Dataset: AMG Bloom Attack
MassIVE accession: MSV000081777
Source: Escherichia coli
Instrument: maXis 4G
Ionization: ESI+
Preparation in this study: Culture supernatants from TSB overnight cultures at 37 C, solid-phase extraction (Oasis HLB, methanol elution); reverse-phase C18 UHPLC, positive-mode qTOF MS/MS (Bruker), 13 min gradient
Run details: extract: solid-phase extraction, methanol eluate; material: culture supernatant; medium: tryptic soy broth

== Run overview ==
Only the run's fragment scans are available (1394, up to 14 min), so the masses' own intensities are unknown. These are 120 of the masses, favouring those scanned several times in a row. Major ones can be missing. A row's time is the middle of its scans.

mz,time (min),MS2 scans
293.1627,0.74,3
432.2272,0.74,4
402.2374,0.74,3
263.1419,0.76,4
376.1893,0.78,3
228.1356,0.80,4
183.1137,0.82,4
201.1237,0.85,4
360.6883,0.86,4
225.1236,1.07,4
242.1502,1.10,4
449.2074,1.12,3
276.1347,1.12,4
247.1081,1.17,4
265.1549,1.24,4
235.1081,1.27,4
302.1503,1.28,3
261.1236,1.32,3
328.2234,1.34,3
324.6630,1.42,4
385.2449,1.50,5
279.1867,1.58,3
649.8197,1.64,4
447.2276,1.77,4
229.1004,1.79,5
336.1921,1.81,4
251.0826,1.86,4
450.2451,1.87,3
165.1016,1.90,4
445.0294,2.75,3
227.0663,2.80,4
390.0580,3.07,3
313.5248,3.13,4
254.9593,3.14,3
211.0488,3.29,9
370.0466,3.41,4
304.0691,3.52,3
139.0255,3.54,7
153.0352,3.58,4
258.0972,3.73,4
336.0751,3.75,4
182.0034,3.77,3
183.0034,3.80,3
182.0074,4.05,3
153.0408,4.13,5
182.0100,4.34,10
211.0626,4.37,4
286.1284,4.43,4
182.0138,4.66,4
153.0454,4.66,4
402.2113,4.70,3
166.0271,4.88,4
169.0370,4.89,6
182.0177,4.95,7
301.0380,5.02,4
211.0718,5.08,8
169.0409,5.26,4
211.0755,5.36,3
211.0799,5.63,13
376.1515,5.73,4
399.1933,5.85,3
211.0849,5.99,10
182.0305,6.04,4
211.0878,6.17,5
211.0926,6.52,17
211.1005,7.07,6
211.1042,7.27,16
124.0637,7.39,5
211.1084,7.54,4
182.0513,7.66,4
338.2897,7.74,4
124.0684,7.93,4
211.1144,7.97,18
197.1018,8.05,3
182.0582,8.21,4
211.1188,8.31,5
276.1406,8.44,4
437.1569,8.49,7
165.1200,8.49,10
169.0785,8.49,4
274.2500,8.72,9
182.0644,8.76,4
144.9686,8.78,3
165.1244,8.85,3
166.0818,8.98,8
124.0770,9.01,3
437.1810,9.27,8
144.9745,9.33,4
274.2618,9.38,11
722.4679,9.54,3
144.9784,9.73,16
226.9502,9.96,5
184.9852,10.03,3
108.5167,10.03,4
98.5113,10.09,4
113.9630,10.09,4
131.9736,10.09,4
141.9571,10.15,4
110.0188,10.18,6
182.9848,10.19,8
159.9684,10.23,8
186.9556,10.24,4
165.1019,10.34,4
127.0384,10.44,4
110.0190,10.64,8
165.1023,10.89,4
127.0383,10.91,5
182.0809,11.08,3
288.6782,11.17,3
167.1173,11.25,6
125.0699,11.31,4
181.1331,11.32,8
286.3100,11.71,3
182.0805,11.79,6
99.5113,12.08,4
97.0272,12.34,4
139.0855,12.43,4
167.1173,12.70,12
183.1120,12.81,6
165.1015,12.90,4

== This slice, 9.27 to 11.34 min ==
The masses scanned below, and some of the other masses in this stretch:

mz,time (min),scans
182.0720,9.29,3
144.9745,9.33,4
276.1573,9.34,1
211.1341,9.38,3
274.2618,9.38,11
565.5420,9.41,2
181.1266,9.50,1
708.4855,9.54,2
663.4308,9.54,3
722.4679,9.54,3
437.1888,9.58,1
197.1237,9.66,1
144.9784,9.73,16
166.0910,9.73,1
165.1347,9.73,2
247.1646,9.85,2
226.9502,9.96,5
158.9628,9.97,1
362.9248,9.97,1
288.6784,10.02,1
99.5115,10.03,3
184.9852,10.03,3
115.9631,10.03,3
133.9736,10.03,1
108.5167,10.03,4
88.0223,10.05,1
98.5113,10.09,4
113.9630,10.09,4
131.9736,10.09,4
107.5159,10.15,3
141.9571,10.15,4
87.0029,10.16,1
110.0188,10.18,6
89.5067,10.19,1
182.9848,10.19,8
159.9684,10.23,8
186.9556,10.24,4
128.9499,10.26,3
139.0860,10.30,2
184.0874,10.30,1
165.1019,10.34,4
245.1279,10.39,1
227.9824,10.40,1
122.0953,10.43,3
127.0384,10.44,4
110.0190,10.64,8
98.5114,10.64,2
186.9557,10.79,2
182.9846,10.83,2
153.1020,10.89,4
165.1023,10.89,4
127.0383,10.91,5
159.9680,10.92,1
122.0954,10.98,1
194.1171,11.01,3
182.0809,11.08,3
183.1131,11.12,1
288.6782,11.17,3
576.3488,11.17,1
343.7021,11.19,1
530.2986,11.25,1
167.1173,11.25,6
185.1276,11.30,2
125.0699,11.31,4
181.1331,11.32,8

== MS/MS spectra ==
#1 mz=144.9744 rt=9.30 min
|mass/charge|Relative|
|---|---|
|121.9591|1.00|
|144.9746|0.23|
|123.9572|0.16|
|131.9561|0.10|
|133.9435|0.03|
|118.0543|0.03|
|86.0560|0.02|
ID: Likely inorganic or metal-containing ion. Estimated probability 0.80.

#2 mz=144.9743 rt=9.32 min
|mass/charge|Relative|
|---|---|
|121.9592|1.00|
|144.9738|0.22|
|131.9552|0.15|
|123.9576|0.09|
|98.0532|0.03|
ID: Likely inorganic or metal-containing ion. Estimated probability 0.80.

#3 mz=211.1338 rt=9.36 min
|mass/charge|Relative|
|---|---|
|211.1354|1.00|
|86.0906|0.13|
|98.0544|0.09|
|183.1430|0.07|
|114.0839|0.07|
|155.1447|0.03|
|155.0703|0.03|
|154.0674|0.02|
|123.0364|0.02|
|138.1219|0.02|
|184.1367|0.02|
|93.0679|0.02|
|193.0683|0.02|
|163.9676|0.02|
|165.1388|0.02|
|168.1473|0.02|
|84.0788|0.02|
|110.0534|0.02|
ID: Precursor loses C4H8 to 155.0703. By mass alone: 165.1388 C10H17N2+.

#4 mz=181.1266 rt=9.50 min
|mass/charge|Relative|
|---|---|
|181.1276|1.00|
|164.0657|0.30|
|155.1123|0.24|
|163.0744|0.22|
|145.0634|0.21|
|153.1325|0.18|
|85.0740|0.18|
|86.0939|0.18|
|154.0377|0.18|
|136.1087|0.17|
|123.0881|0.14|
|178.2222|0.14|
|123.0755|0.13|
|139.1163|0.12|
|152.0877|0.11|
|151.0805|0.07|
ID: Precursor loses CO to 153.1325, C2H2O to 139.1163.

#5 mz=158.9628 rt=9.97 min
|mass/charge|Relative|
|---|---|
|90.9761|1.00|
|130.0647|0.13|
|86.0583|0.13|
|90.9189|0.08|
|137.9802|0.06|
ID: Likely salt cluster ion. This scan alone may not settle the call. Estimated probability 0.93.

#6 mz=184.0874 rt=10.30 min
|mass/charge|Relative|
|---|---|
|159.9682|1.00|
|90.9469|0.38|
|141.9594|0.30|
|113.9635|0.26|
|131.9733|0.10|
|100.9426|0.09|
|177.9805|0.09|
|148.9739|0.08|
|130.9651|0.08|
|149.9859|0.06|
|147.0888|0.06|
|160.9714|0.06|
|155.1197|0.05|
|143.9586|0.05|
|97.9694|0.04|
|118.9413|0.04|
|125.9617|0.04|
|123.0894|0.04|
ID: Likely inorganic or metal-containing ion. Estimated probability 0.80.

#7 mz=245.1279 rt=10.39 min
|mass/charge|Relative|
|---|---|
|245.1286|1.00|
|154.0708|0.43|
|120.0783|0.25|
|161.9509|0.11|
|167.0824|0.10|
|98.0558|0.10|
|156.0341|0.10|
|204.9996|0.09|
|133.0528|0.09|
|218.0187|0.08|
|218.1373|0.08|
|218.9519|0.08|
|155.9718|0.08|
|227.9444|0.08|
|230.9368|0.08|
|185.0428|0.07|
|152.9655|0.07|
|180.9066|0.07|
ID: Best ion formula, uncertain: C14H17N2O2+.

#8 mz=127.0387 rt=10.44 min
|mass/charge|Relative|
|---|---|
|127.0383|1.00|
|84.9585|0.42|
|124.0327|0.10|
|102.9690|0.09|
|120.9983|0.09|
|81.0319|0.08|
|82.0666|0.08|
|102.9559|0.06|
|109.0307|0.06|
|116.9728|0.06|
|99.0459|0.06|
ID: Best ion formula, uncertain: C6H7O3+.

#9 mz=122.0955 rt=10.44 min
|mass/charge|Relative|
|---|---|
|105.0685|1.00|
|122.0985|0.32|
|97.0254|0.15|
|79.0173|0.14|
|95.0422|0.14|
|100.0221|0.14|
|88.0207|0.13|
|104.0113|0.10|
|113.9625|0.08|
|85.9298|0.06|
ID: Best ion formula, uncertain: C8H12N+. Estimated probability 0.75.
Peaks:
  105.0685 = C8H9+ loss of NH3

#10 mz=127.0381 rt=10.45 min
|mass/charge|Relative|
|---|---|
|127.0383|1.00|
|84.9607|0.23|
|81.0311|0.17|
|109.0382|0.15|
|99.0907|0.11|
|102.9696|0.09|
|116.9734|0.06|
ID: Best ion formula, uncertain: C6H7O3+. This scan alone may not settle the call.

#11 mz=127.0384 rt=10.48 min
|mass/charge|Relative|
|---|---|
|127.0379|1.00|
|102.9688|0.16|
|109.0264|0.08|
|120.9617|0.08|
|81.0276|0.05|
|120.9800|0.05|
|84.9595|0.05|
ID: Best ion formula, uncertain: C6H7O3+. This scan alone may not settle the call.

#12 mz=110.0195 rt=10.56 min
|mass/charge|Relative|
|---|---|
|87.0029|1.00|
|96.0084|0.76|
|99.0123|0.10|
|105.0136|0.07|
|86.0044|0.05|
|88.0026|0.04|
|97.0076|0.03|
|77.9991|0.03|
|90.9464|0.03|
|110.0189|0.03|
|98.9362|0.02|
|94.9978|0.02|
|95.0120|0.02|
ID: Likely inorganic or metal-containing ion. Estimated probability 0.81.

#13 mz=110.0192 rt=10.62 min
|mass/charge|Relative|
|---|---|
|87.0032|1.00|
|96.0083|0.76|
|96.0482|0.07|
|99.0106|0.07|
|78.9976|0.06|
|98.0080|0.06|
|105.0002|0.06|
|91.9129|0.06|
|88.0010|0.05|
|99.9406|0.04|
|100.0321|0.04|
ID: Likely inorganic or metal-containing ion. This scan alone may not settle the call. Estimated probability 0.90.

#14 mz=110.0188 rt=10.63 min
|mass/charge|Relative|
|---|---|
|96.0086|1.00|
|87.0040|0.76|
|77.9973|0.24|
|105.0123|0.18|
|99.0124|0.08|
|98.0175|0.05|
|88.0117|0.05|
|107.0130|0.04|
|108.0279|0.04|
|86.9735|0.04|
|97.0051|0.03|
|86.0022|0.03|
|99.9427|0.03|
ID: Likely inorganic or metal-containing ion. Estimated probability 0.81.

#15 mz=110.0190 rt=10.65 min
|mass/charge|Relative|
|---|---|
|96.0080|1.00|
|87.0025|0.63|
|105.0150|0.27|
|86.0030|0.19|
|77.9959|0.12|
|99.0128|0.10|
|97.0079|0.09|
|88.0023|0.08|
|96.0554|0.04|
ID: Likely inorganic or metal-containing ion. Estimated probability 0.81.

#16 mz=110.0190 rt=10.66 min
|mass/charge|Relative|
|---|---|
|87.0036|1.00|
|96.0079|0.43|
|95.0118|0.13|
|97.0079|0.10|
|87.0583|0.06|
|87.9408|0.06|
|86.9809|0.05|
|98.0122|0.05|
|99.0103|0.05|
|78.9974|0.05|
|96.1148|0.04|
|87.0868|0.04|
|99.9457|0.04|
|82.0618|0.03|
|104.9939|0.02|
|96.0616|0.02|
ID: Likely inorganic or metal-containing ion. Estimated probability 0.81.

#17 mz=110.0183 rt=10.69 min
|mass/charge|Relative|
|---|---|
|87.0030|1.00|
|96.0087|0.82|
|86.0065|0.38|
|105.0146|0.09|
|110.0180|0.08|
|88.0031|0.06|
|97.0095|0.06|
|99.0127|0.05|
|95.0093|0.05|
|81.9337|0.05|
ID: Likely inorganic or metal-containing ion. Estimated probability 0.81.

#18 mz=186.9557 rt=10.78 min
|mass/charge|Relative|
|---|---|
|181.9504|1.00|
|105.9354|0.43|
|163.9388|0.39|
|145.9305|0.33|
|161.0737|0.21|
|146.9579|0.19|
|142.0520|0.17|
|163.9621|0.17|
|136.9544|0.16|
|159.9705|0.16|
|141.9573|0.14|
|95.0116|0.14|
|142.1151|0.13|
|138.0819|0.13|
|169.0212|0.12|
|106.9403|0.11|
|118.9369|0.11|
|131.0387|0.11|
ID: Best ion formula, uncertain: C4H5Cl2O4+. This scan alone may not settle the call. Some main peaks are unassigned, so the spectrum may be mixed.

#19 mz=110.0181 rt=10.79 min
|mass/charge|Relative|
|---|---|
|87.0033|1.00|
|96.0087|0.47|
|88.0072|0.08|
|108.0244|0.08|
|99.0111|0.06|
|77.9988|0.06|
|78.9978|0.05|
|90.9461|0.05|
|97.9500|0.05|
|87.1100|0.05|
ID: Likely inorganic or metal-containing ion. Estimated probability 0.81.

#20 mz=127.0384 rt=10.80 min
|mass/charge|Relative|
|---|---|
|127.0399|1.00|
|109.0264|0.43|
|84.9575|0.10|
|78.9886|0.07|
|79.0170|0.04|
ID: Ion formula C6H7O3+; adduct and structure open. This scan alone may not settle the call.

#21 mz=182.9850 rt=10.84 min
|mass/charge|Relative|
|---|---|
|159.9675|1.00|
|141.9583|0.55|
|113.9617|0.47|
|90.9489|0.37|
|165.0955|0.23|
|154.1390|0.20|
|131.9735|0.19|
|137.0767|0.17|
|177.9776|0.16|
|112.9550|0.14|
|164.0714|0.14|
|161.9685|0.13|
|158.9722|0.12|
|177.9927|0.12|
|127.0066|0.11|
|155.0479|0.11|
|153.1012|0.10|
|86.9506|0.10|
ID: Likely inorganic or metal-containing ion. This scan alone may not settle the call. Estimated probability 0.78.

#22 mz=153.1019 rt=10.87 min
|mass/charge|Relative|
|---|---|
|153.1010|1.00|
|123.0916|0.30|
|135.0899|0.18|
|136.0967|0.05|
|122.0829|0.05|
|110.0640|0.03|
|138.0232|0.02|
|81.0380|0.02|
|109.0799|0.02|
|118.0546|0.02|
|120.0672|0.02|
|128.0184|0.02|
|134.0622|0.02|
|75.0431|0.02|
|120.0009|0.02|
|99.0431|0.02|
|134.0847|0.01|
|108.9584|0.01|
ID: Ion C8H13N2O+, likely [M+H]+ of C8H12N2O; structure open. This scan alone may not settle the call. Estimated probability 0.80.
Peaks:
  153.1010 = C8H13N2O+ (precursor)
  135.0899 = C8H11N2+ loss of H2O
  123.0916 = C7H11N2+ loss of CH2O

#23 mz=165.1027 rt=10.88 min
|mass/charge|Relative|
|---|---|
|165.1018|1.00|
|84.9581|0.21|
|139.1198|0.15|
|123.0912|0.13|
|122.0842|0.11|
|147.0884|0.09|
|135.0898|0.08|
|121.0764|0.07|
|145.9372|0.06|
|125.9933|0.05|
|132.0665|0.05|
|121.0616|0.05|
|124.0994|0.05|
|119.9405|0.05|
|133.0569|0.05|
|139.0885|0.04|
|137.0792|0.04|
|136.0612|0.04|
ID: Best ion formula, uncertain: C9H13N2O+. This scan alone may not settle the call.

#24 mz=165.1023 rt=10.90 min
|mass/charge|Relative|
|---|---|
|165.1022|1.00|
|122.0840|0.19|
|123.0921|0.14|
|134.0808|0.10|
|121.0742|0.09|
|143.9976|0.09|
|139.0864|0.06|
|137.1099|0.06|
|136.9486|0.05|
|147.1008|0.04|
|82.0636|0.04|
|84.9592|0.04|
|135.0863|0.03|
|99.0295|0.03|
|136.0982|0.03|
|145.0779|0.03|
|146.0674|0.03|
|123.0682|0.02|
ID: Ion C9H13N2O+, likely [M+H]+ of C9H12N2O; structure open. Estimated probability 0.80.
Peaks:
  165.1022 = C9H13N2O+ (precursor)
  139.0864 = C7H11N2O+ loss of C2H2
  123.0921 = C7H11N2+ loss of C2H2O
  121.0742 = C7H9N2+ loss of C2H4O
  82.0636 = C5H8N+ loss of C4H5NO
Chance of each structure for C9H12N2O [M+H]+:
  0.12 Cc1cnc(CC2CO2)c(C)n1 (in silico)
  0.04 Cc1ncc(CC2CO2)nc1C (in silico)
  0.04 1-(3,5,6-trimethylpyrazin-2-yl)ethanone, CC(=O)c1nc(C)c(C)nc1C
  0.80 not listed

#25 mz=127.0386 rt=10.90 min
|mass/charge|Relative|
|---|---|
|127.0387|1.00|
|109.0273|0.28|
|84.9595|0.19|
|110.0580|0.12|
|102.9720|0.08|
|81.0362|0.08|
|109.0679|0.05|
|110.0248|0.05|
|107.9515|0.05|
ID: Best ion formula, uncertain: C6H7O3+. This scan alone may not settle the call.

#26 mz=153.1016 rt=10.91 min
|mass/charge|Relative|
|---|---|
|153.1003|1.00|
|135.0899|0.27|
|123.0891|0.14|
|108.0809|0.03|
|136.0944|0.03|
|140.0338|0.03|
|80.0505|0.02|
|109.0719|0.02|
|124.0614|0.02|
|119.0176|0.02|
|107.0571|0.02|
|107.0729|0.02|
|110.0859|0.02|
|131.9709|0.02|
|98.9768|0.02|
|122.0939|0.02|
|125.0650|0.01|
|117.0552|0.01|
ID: Ion formula C8H13N2O+; adduct and structure open. This scan alone may not settle the call. Estimated probability 0.98.
Peaks:
  153.1003 = C8H13N2O+ (precursor)
  135.0899 = C8H11N2+ loss of H2O
  108.0809 = C7H10N+ loss of CH3NO
  80.0505 = C5H6N+ loss of C3H7NO

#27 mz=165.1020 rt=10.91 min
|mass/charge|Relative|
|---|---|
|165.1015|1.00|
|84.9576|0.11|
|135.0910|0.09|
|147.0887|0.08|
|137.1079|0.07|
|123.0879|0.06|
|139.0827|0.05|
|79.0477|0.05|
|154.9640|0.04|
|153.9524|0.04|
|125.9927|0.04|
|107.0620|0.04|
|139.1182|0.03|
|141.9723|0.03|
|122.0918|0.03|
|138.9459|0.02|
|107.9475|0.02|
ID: Best ion formula, uncertain: C9H13N2O+. This scan alone may not settle the call.

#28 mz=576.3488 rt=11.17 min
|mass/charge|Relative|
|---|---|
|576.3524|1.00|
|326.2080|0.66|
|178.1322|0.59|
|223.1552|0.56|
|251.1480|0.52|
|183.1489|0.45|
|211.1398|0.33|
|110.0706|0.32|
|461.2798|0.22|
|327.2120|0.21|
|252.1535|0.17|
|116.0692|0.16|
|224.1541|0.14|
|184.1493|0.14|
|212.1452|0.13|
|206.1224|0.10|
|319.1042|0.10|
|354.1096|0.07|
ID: Ion C28H46N7O6+, likely [M+H]+ of C28H45N7O6; structure open. Estimated probability 0.94. Likely class: Polypeptides.
Peaks:
  576.3524 = C28H46N7O6+ (precursor)
  319.1042 = C14H15N4O5+
  211.1398 = C6H19N4O4+
  206.1224 = C6H16N5O3+
  183.1489 = C10H19N2O+
  178.1322 = C10H16N3+
  110.0706 = C5H8N3+
Chance of each structure for C28H45N7O6 [M+H]+:
  0.13 CC(C)CC(NC(=O)C1CCCN1C(=O)C(CC(C)C)NC(=O)C(N)Cc1cnc[nH]1)C(=O)N1CCCC1C(=O)O
  0.04 CCC(C)C(NC(=O)C1CCCN1C(=O)C(NC(=O)C(N)Cc1cnc[nH]1)C(C)CC)C(=O)N1CCCC1C(=O)O (in silico)
  0.03 CCC(C)C(NC(=O)C(N)Cc1cnc[nH]1)C(=O)N1CCCC1C(=O)NC(CC(C)C)C(=O)N1CCCC1C(=O)O (in silico)
  0.80 not listed

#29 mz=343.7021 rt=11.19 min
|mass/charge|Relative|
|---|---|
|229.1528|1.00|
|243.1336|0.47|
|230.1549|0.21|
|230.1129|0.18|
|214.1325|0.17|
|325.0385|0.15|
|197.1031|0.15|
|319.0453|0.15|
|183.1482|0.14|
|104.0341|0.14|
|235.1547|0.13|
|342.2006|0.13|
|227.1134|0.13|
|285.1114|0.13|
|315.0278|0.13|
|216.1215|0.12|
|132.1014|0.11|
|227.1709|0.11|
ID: By mass alone: 104.0341 C3H6NO3+.

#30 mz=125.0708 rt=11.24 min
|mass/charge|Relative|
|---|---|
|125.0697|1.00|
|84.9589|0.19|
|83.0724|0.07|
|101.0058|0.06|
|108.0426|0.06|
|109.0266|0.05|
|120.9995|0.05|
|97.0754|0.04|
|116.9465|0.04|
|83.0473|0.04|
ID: Ion C6H9N2O+, likely [M+H]+ of C6H8N2O; structure open.

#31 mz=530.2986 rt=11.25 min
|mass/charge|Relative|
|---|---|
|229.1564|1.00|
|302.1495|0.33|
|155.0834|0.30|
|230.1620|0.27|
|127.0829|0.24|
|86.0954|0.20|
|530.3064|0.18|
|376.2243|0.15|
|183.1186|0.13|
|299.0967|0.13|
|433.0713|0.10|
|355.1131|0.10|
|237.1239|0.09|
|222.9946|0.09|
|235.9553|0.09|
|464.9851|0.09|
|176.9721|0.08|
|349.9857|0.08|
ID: Best ion formula, uncertain: C27H40N5O6+. Estimated probability 0.58.
Peaks:
  355.1131 = C20H19O6+ loss of C7H21N5
  302.1495 = C16H20N3O3+
  299.0967 = C11H15N4O6+
  237.1239 = C12H17N2O3+
  86.0954 = C5H12N+
Chance of each structure for C27H39N5O6 [M+H]+:
  0.38 CCC(C)C(NC(=O)C1CCCN1C(=O)C(Cc1ccccc1)NC(=O)C1CCCN1C(=O)CN)C(=O)O
  0.05 CC(C)CC(NC(=O)C1CCCN1C(=O)C(Cc1ccccc1)NC(=O)C1CCCN1C(=O)CN)C(=O)O
  0.57 not listed

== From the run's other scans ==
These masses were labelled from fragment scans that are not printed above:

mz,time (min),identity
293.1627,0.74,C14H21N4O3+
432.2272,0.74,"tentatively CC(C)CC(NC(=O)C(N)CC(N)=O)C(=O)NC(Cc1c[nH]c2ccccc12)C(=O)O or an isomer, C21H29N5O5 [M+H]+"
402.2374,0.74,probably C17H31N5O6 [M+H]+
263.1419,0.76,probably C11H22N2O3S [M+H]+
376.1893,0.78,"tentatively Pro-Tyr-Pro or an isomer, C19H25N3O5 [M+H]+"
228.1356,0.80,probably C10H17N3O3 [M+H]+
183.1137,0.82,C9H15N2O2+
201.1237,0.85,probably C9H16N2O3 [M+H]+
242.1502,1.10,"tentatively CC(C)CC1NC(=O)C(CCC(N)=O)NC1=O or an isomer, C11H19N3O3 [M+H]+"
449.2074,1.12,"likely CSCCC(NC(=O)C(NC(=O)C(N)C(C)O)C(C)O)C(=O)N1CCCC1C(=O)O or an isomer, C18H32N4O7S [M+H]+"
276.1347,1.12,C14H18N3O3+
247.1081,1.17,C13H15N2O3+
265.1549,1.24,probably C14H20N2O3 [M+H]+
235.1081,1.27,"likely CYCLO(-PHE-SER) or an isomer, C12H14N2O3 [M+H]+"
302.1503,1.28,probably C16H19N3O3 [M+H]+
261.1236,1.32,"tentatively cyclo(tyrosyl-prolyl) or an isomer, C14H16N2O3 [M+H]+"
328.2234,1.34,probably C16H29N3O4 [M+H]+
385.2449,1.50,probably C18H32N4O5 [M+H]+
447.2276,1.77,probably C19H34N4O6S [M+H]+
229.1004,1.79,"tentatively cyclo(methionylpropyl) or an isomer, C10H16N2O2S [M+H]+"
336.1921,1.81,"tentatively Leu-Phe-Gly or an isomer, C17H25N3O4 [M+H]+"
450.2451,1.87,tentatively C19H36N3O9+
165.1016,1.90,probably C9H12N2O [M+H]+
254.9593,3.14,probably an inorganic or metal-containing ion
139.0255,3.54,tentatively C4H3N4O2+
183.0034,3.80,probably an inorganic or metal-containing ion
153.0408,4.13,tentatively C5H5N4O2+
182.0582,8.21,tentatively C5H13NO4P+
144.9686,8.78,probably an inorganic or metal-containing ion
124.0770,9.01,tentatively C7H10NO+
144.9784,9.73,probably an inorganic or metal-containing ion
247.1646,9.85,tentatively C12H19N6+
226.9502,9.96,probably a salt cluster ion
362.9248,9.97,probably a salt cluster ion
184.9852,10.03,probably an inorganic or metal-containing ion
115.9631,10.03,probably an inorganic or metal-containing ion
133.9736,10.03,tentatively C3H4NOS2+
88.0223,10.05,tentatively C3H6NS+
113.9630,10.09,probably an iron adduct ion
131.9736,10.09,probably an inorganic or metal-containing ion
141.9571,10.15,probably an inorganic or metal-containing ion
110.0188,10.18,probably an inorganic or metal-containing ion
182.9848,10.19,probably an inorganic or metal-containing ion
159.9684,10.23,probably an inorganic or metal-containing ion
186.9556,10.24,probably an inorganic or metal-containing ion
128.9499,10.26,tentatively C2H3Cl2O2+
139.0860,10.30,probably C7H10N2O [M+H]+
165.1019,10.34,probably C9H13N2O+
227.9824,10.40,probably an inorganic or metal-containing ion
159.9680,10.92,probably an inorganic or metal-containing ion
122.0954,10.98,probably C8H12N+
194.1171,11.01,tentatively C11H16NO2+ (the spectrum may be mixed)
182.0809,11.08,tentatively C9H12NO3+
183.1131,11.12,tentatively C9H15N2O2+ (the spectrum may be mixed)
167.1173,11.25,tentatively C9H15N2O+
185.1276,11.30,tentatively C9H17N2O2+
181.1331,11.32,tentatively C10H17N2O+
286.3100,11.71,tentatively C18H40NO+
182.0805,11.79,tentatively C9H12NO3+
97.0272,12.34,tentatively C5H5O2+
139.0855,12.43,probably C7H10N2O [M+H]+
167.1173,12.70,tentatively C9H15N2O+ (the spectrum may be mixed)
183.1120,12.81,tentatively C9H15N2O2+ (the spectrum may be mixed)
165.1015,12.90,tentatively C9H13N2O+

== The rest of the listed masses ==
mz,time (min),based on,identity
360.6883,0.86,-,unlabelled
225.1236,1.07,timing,probably [M+H-NH3]+ of the molecule that gives 242.1502 (tentatively CC(C)CC1NC(=O)C(CCC(N)=O)NC1=O or an isomer)
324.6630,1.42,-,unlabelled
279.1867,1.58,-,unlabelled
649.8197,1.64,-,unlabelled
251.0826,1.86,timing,probably [M+Na]+ of the molecule that gives 229.1004 (tentatively cyclo(methionylpropyl) or an isomer)
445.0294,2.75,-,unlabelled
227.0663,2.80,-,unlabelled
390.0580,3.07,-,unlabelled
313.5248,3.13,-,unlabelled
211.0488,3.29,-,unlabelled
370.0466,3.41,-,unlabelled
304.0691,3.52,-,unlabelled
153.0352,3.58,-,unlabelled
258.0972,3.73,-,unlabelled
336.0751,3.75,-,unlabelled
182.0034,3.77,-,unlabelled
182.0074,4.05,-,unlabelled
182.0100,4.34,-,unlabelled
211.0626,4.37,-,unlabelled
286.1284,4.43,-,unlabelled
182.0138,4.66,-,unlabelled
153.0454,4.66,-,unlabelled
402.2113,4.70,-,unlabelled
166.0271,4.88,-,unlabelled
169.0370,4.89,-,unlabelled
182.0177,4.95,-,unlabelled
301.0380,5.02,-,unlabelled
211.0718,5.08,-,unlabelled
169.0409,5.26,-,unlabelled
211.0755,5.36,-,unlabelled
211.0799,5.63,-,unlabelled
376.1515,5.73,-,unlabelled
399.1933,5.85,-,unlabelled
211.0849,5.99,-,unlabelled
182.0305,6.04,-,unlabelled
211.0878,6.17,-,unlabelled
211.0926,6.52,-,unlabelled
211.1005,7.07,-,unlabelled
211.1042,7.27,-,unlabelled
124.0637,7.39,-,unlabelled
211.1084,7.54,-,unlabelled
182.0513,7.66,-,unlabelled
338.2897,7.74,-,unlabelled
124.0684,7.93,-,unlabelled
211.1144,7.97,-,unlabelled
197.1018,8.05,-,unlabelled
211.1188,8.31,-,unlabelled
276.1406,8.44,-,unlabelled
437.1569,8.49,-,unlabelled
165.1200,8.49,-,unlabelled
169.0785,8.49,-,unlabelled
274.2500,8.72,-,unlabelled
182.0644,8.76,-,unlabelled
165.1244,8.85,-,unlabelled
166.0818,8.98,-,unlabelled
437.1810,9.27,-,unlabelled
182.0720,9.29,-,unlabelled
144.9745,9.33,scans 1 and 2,probably an inorganic or metal-containing ion
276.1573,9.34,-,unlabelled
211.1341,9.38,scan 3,unlabelled
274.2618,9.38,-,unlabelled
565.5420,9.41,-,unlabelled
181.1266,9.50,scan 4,unlabelled
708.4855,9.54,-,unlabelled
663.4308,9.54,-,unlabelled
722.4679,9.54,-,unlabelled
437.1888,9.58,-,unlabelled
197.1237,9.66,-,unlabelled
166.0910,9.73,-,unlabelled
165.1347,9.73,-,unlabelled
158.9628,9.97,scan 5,probably a salt cluster ion
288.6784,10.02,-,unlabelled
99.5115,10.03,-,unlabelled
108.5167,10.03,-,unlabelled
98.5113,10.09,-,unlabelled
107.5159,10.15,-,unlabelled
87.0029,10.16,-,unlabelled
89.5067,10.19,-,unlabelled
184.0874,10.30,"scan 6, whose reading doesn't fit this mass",unlabelled
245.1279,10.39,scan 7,tentatively C14H17N2O2+
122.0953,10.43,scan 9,tentatively C8H12N+
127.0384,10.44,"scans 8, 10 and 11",tentatively C6H7O3+
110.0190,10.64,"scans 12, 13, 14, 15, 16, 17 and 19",probably an inorganic or metal-containing ion
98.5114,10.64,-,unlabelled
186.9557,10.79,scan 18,tentatively C4H5Cl2O4+ (the spectrum may be mixed)
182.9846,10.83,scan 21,probably an inorganic or metal-containing ion
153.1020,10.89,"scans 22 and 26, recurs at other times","probably C8H12N2O [M+H]+ (perhaps background, or a peak's tail)"
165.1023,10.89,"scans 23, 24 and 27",probably C9H12N2O [M+H]+
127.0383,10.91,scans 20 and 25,probably C6H7O3+
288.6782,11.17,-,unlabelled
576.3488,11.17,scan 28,probably C28H45N7O6 [M+H]+
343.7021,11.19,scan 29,unlabelled
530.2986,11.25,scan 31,tentatively C27H40N5O6+
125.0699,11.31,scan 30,probably C6H8N2O [M+H]+
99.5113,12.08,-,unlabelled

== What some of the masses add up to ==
- At 1.10 min, 2 masses probably come from one molecule, tentatively CC(C)CC1NC(=O)C(CCC(N)=O)NC1=O or an isomer (C11H19N3O3): 242.1502 [M+H]+ and 225.1236 [M+H-NH3]+.
- At 1.79 min, 2 masses probably come from one molecule, tentatively cyclo(methionylpropyl) or an isomer (C10H16N2O2S): 229.1004 [M+H]+ and 251.0826 [M+Na]+.